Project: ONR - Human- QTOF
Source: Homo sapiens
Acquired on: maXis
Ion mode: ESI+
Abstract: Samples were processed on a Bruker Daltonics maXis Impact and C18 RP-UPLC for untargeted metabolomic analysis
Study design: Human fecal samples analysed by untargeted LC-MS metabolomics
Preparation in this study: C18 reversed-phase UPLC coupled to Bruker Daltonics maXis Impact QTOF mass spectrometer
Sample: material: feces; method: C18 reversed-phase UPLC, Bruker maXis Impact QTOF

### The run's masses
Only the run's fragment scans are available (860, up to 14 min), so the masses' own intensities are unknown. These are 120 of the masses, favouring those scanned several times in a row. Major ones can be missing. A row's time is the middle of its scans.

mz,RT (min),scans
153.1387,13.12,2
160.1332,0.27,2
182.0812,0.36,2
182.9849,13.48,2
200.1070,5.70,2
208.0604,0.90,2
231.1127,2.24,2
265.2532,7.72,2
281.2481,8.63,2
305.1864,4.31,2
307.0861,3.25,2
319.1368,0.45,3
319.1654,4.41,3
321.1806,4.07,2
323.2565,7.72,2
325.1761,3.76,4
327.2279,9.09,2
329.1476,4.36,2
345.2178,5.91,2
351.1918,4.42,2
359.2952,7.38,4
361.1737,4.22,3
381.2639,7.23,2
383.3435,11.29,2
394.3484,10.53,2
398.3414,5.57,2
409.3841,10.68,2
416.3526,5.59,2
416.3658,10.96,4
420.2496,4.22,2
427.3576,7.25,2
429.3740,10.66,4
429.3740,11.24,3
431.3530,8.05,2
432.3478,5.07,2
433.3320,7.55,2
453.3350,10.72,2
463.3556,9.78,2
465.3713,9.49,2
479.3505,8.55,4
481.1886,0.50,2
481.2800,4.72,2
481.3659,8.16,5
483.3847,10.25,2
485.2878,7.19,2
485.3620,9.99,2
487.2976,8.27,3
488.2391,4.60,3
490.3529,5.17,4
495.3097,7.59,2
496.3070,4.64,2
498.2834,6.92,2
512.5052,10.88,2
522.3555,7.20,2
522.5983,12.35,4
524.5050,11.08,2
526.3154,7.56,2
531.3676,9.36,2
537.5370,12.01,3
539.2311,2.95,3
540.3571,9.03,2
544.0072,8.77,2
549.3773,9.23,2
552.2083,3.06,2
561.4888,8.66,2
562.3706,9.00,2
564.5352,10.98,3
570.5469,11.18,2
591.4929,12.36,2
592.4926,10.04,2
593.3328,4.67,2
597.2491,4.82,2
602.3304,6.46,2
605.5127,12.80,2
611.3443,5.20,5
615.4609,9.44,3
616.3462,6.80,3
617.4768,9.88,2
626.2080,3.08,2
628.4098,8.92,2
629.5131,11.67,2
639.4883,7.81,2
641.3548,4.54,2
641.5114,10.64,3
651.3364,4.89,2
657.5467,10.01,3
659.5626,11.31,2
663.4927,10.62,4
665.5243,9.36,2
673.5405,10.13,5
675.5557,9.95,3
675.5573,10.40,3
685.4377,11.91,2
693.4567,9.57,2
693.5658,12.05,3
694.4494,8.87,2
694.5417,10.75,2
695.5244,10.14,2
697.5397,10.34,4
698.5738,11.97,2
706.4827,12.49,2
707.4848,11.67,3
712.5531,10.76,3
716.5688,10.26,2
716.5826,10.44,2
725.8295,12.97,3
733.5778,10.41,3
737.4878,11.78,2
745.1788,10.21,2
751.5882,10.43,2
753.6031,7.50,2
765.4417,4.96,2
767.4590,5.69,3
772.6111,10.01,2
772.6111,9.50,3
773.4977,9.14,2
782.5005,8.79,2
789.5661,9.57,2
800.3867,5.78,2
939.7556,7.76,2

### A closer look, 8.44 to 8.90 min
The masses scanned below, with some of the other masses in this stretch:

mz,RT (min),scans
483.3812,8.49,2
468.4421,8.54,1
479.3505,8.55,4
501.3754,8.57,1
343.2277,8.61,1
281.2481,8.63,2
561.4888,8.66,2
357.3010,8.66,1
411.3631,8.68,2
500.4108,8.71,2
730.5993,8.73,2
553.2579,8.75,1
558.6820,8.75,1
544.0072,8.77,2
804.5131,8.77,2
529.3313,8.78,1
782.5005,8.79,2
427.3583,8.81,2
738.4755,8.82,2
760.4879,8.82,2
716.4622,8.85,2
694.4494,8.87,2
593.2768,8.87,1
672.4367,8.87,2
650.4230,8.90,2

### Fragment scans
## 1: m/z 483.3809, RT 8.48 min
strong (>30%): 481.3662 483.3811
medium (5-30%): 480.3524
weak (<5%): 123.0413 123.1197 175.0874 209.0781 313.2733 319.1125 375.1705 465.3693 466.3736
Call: The ion is C30H52NaO3+. A better scan would help confirm this.

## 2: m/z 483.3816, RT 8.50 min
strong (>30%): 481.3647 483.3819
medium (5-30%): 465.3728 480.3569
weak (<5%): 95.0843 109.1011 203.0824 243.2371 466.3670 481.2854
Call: The ion is C30H52NaO3+.

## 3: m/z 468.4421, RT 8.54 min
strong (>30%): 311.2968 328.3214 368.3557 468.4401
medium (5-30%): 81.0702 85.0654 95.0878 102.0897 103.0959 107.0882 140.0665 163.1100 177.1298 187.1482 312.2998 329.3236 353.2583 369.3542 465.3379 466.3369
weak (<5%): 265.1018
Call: The ion is C29H58NO3+. A better scan would help confirm this.

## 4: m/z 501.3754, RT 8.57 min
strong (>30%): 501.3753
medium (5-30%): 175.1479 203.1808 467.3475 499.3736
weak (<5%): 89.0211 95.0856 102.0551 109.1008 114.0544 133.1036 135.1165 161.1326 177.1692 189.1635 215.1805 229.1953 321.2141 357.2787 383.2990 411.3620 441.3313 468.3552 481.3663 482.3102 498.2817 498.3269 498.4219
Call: Small ions: 161.1326 C12H17+, 135.1165 C10H15+, 114.0544 C5H8NO2+, 109.1008 C8H13+, 102.0551 C4H8NO2+, 95.0856 C7H11+. No formula scored well. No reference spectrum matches.

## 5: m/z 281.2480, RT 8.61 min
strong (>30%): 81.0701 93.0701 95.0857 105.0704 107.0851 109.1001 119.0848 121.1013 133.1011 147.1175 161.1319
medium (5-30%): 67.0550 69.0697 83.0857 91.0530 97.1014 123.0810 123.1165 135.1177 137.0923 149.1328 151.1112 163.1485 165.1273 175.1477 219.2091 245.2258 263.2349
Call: A weak lead: FA 18:1;O, C18H34O3, [M+H-H2O]+.
Annotated peaks: 67.0550 = C5H7+; 69.0697 = C5H9+; 81.0701 = C6H9+; 83.0857 = C6H11+; 93.0701 = C7H9+; 95.0857 = C7H11+; 97.1014 = C7H13+; 105.0704 = C8H9+; 107.0851 = C8H11+; 119.0848 = C9H11+; 121.1013 = C9H13+; 123.0810 = C8H11O+; 123.1165 = C9H15+; 133.1011 = C10H13+; 135.1177 = C10H15+; 147.1175 = C11H15+; 149.1328 = C11H17+; 151.1112 = C10H15O+; 163.1485 = C12H19+; 165.1273 = C11H17O+; 245.2258 = C18H29+ (2 H2O lost)

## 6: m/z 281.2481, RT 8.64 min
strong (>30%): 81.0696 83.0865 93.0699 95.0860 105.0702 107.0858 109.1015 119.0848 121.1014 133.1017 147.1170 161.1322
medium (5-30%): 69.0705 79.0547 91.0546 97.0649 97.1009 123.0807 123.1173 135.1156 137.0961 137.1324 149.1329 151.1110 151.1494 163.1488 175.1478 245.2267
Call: The ion is C18H33O2+. Likely class: Fatty Acyls.
Annotated peaks: 69.0705 = C5H9+; 79.0547 = C6H7+; 81.0696 = C6H9+; 83.0865 = C6H11+; 91.0546 = C7H7+; 93.0699 = C7H9+; 95.0860 = C7H11+; 97.0649 = C6H9O+; 97.1009 = C7H13+; 105.0702 = C8H9+; 107.0858 = C8H11+; 109.1015 = C8H13+; 119.0848 = C9H11+; 121.1014 = C9H13+; 123.0807 = C8H11O+; 123.1173 = C9H15+; 133.1017 = C10H13+; 137.0961 = C9H13O+; 137.1324 = C10H17+; 147.1170 = C11H15+; 149.1329 = C11H17+; 151.1110 = C10H15O+; 163.1488 = C12H19+; 245.2267 = C18H29+ (2 H2O lost)

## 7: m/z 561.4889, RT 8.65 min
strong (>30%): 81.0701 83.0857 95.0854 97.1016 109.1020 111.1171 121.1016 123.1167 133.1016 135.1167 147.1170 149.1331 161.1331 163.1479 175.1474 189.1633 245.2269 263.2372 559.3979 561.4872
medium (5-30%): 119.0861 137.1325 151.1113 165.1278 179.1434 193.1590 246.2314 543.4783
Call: The ion is C36H65O4+. Likely class: Fatty Acyls.
Annotated peaks: 81.0701 = C6H9+; 83.0857 = C6H11+; 95.0854 = C7H11+; 97.1016 = C7H13+; 109.1020 = C8H13+; 111.1171 = C8H15+; 119.0861 = C9H11+; 121.1016 = C9H13+; 123.1167 = C9H15+; 133.1016 = C10H13+; 135.1167 = C10H15+; 137.1325 = C10H17+; 147.1170 = C11H15+; 149.1331 = C11H17+; 151.1113 = C10H15O+; 161.1331 = C12H17+; 163.1479 = C12H19+; 165.1278 = C11H17O+; 175.1474 = C13H19+; 179.1434 = C12H19O+; 189.1633 = C14H21+; 193.1590 = C13H21O+; 245.2269 = C18H29+; 263.2372 = C18H31O+; 543.4783 = C36H63O3+ (H2O lost); 561.4872 = C36H65O4+ precursor

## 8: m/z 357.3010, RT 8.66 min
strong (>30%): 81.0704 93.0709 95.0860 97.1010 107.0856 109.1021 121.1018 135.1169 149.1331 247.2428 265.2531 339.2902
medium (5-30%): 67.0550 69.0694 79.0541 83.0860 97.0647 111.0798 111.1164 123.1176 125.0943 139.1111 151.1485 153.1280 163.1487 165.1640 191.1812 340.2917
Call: [M+H]+ of MG 18:1, C21H40O4; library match, given at the level the spectrum supports. Double-bond position and branching are not determined. Compound class: monoacylglycerol.
Annotated peaks: 81.0704 = C6H9+; 83.0860 = C6H11+; 93.0709 = C7H9+; 95.0860 = C7H11+; 97.0647 = C6H9O+; 97.1010 = C7H13+; 107.0856 = C8H11+; 109.1021 = C8H13+; 111.0798 = C7H11O+; 111.1164 = C8H15+; 121.1018 = C9H13+; 123.1176 = C9H15+; 135.1169 = C10H15+; 139.1111 = C9H15O+; 149.1331 = C11H17+; 151.1485 = C11H19+; 153.1280 = C10H17O+; 163.1487 = C12H19+; 165.1640 = C12H21+; 247.2428 = C18H31+; 265.2531 = C18H33O+ (C3H8O3 lost); 339.2902 = C21H39O3+ (H2O lost)

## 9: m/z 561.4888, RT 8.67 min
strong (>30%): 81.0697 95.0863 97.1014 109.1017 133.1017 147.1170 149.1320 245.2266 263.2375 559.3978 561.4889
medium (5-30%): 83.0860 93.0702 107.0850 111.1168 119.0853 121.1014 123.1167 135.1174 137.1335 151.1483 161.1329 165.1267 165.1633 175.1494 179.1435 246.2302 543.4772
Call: The ion is C36H65O4+. Likely class: Fatty Acyls.
Annotated peaks: 81.0697 = C6H9+; 83.0860 = C6H11+; 93.0702 = C7H9+; 95.0863 = C7H11+; 97.1014 = C7H13+; 107.0850 = C8H11+; 109.1017 = C8H13+; 111.1168 = C8H15+; 119.0853 = C9H11+; 121.1014 = C9H13+; 123.1167 = C9H15+; 133.1017 = C10H13+; 135.1174 = C10H15+; 137.1335 = C10H17+; 147.1170 = C11H15+; 149.1320 = C11H17+; 151.1483 = C11H19+; 161.1329 = C12H17+; 165.1267 = C11H17O+; 165.1633 = C12H21+; 179.1435 = C12H19O+; 245.2266 = C18H29+; 263.2375 = C18H31O+; 543.4772 = C36H63O3+ (H2O lost); 561.4889 = C36H65O4+ precursor

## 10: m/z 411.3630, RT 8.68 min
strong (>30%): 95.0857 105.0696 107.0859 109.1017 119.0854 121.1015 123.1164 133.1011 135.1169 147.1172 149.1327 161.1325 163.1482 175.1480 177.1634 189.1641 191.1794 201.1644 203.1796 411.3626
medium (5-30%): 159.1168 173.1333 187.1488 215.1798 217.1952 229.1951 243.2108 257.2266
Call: C29H47O+; most likely C29H46O as [M+H]+. No structure assigned. Likely class: Prenol lipids.
Annotated peaks: 95.0857 = C7H11+; 105.0696 = C8H9+; 107.0859 = C8H11+; 109.1017 = C8H13+; 119.0854 = C9H11+; 121.1015 = C9H13+; 123.1164 = C9H15+; 133.1011 = C10H13+; 135.1169 = C10H15+; 147.1172 = C11H15+; 149.1327 = C11H17+; 159.1168 = C12H15+; 161.1325 = C12H17+; 163.1482 = C12H19+; 173.1333 = C13H17+; 175.1480 = C13H19+; 177.1634 = C13H21+; 187.1488 = C14H19+; 189.1641 = C14H21+; 191.1794 = C14H23+; 201.1644 = C15H21+; 203.1796 = C15H23+; 215.1798 = C16H23+; 217.1952 = C16H25+; 229.1951 = C17H25+; 243.2108 = C18H27+; 257.2266 = C19H29+; 411.3626 = C29H47O+ precursor
Candidates for C29H46O [M+H]+, with the chance of each: CC1(C)CCC2CCC3(C)C(=CCC4C5(C)CCC(=O)C(C)(C)C5CCC43C)C2C1: 0.29; CC1CCC2(C)CCC3(C)C(=CCC4C5(C)CCC(=O)C(C)C5CCC43C)C2C1C: 0.03; other: 0.68

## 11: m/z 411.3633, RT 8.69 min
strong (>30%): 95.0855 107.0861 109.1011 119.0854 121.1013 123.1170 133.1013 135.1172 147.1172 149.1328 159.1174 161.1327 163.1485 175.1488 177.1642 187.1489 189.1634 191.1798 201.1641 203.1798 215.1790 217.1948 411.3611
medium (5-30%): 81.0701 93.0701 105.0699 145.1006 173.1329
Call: C29H47O+; most likely C29H46O as [M+H]+. No structure assigned. Likely class: Prenol lipids.
Annotated peaks: 81.0701 = C6H9+; 93.0701 = C7H9+; 95.0855 = C7H11+; 105.0699 = C8H9+; 107.0861 = C8H11+; 109.1011 = C8H13+; 119.0854 = C9H11+; 121.1013 = C9H13+; 123.1170 = C9H15+; 133.1013 = C10H13+; 135.1172 = C10H15+; 145.1006 = C11H13+; 147.1172 = C11H15+; 149.1328 = C11H17+; 159.1174 = C12H15+; 161.1327 = C12H17+; 163.1485 = C12H19+; 173.1329 = C13H17+; 175.1488 = C13H19+; 177.1642 = C13H21+; 187.1489 = C14H19+; 189.1634 = C14H21+; 191.1798 = C14H23+; 201.1641 = C15H21+; 203.1798 = C15H23+; 215.1790 = C16H23+; 217.1948 = C16H25+; 411.3611 = C29H47O+ precursor
Candidates for C29H46O [M+H]+, with the chance of each: CC1(C)CCC2CCC3(C)C(=CCC4C5(C)CCC(=O)C(C)(C)C5CCC43C)C2C1: 0.29; CC1CCC2(C)CCC3(C)C(=CCC4C5(C)CCC(=O)C(C)C5CCC43C)C2C1C: 0.03; other: 0.68

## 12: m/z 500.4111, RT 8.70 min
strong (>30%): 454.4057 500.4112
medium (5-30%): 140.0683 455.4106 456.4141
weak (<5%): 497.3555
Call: Losses from the precursor: CH2O2 to 454.4057. Tentative formulas, best first: C32H54NO3+ 0.97. If right, neutral C32H53NO3, [M+H]+. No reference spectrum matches.

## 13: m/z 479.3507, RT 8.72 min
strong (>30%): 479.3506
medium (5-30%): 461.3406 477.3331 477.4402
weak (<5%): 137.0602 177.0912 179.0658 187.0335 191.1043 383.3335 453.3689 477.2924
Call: Ion formula probably C30H48NaO3+. This ion alone may not settle the call.

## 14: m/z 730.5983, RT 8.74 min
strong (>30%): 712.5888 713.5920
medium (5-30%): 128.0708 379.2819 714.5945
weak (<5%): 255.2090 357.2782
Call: Losses from the precursor: H2O to 712.5888. Small ions: 128.0708 C6H10NO2+. No formula scored well. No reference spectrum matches.

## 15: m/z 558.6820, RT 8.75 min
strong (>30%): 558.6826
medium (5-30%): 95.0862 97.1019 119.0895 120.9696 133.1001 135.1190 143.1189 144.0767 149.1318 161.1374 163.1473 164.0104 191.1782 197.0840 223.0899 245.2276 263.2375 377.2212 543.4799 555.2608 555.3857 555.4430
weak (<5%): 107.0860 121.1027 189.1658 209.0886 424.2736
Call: Small ions: 144.0767 C5H10N3O2+, 107.0860 C8H11+, 97.1019 C7H13+, 95.0862 C7H11+. No formula scored well. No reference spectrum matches.

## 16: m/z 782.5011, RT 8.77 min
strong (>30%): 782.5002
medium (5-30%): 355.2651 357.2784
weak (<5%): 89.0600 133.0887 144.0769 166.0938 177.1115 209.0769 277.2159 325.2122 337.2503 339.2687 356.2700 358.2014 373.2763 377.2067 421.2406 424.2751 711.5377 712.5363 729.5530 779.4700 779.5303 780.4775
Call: Small ions: 144.0769 C5H10N3O2+, 89.0600 C4H9O2+. No formula scored well. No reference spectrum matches.

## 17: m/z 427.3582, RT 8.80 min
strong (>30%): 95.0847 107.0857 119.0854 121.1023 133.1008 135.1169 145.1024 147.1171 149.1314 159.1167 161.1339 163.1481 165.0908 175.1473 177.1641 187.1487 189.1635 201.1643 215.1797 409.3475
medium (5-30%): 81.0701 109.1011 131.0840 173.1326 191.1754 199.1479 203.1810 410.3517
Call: The ion is C29H47O2+.
Annotated peaks: 81.0701 = C6H9+; 95.0847 = C7H11+; 107.0857 = C8H11+; 109.1011 = C8H13+; 119.0854 = C9H11+; 121.1023 = C9H13+; 133.1008 = C10H13+; 135.1169 = C10H15+; 147.1171 = C11H15+; 159.1167 = C12H15+; 163.1481 = C12H19+; 165.0908 = C10H13O2+; 173.1326 = C13H17+; 177.1641 = C13H21+; 187.1487 = C14H19+; 189.1635 = C14H21+; 199.1479 = C15H19+; 201.1643 = C15H21+; 215.1797 = C16H23+; 409.3475 = C29H45O+ (H2O lost)

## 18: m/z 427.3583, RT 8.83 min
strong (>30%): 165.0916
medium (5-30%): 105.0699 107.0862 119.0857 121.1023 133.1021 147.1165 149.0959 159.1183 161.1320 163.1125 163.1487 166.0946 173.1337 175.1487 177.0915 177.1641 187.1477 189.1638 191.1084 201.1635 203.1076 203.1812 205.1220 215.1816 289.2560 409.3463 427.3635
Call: The ion is C29H47O2+.
Annotated peaks: 105.0699 = C8H9+; 107.0862 = C8H11+; 119.0857 = C9H11+; 121.1023 = C9H13+; 133.1021 = C10H13+; 147.1165 = C11H15+; 149.0959 = C10H13O+; 161.1320 = C12H17+; 163.1125 = C11H15O+; 163.1487 = C12H19+; 165.0916 = C10H13O2+; 173.1337 = C13H17+; 175.1487 = C13H19+; 177.0915 = C11H13O2+; 177.1641 = C13H21+; 187.1477 = C14H19+; 189.1638 = C14H21+; 201.1635 = C15H21+; 203.1076 = C13H15O2+; 205.1220 = C13H17O2+; 409.3463 = C29H45O+ (H2O lost)

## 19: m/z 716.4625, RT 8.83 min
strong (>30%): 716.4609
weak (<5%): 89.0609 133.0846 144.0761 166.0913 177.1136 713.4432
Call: Ion formula probably C34H70NO12S+. A better scan would help confirm this.

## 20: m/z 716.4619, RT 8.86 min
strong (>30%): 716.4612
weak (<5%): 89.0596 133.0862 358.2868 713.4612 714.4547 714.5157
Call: [M+NH4]+ of C34H66O12S; probably CCCCCCCCC=CCCCCCCCCOCCOCCOCCOCCOCCOCCOCCOC(=O)CS(=O)(=O)O or a near isomer. A better scan would help confirm this.
Annotated peaks: 89.0596 = C4H9O2+; 133.0862 = C6H13O3+; 358.2868 = C24H38O2+•; 716.4612 = C34H70NO12S+ precursor

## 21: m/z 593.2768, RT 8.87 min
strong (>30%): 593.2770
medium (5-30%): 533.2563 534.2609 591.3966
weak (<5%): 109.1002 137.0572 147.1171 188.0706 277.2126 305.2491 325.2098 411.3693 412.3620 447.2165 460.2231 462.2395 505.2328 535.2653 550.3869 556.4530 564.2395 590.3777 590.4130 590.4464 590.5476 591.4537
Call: Ion formula probably C35H37N4O5+.

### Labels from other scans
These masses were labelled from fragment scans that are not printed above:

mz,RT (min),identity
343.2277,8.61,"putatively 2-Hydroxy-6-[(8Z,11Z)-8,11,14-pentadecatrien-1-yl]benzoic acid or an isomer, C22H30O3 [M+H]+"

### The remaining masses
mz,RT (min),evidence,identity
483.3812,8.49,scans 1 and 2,probably C30H52NaO3+
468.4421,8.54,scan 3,probably C29H58NO3+
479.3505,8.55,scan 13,tentatively C30H48NaO3+
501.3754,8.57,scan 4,unassigned
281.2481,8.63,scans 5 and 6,"tentatively FA 18:1;O, C18H34O3 [M+H-H2O]+"
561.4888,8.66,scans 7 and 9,C36H65O4+
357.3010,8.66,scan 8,"putatively MG 18:1, C21H40O4 [M+H]+"
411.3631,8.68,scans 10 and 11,probably C29H46O [M+H]+
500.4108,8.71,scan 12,unassigned
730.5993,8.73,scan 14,unassigned
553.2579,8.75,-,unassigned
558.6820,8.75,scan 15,unassigned
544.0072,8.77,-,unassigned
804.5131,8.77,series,"probably an ethoxylated polymer, one of a series 44.026 Da apart in neutral mass"
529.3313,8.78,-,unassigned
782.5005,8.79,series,"probably an ethoxylated polymer, one of a series 44.026 Da apart in neutral mass"
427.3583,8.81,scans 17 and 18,C29H47O2+
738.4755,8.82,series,"probably an ethoxylated polymer, one of a series 44.026 Da apart in neutral mass"
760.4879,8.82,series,"probably an ethoxylated polymer, one of a series 44.026 Da apart in neutral mass"
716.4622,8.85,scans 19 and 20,"likely CCCCCCCCC=CCCCCCCCCOCCOCCOCCOCCOCCOCCOCCOC(=O)CS(=O)(=O)O or an isomer, C34H66O12S [M+NH4]+, usually a lab contaminant"
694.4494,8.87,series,"probably an ethoxylated polymer, one of a series 44.026 Da apart in neutral mass"
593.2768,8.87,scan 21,tentatively C35H37N4O5+
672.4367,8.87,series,"probably an ethoxylated polymer, one of a series 44.026 Da apart in neutral mass"
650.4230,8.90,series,"probably an ethoxylated polymer, one of a series 44.026 Da apart in neutral mass"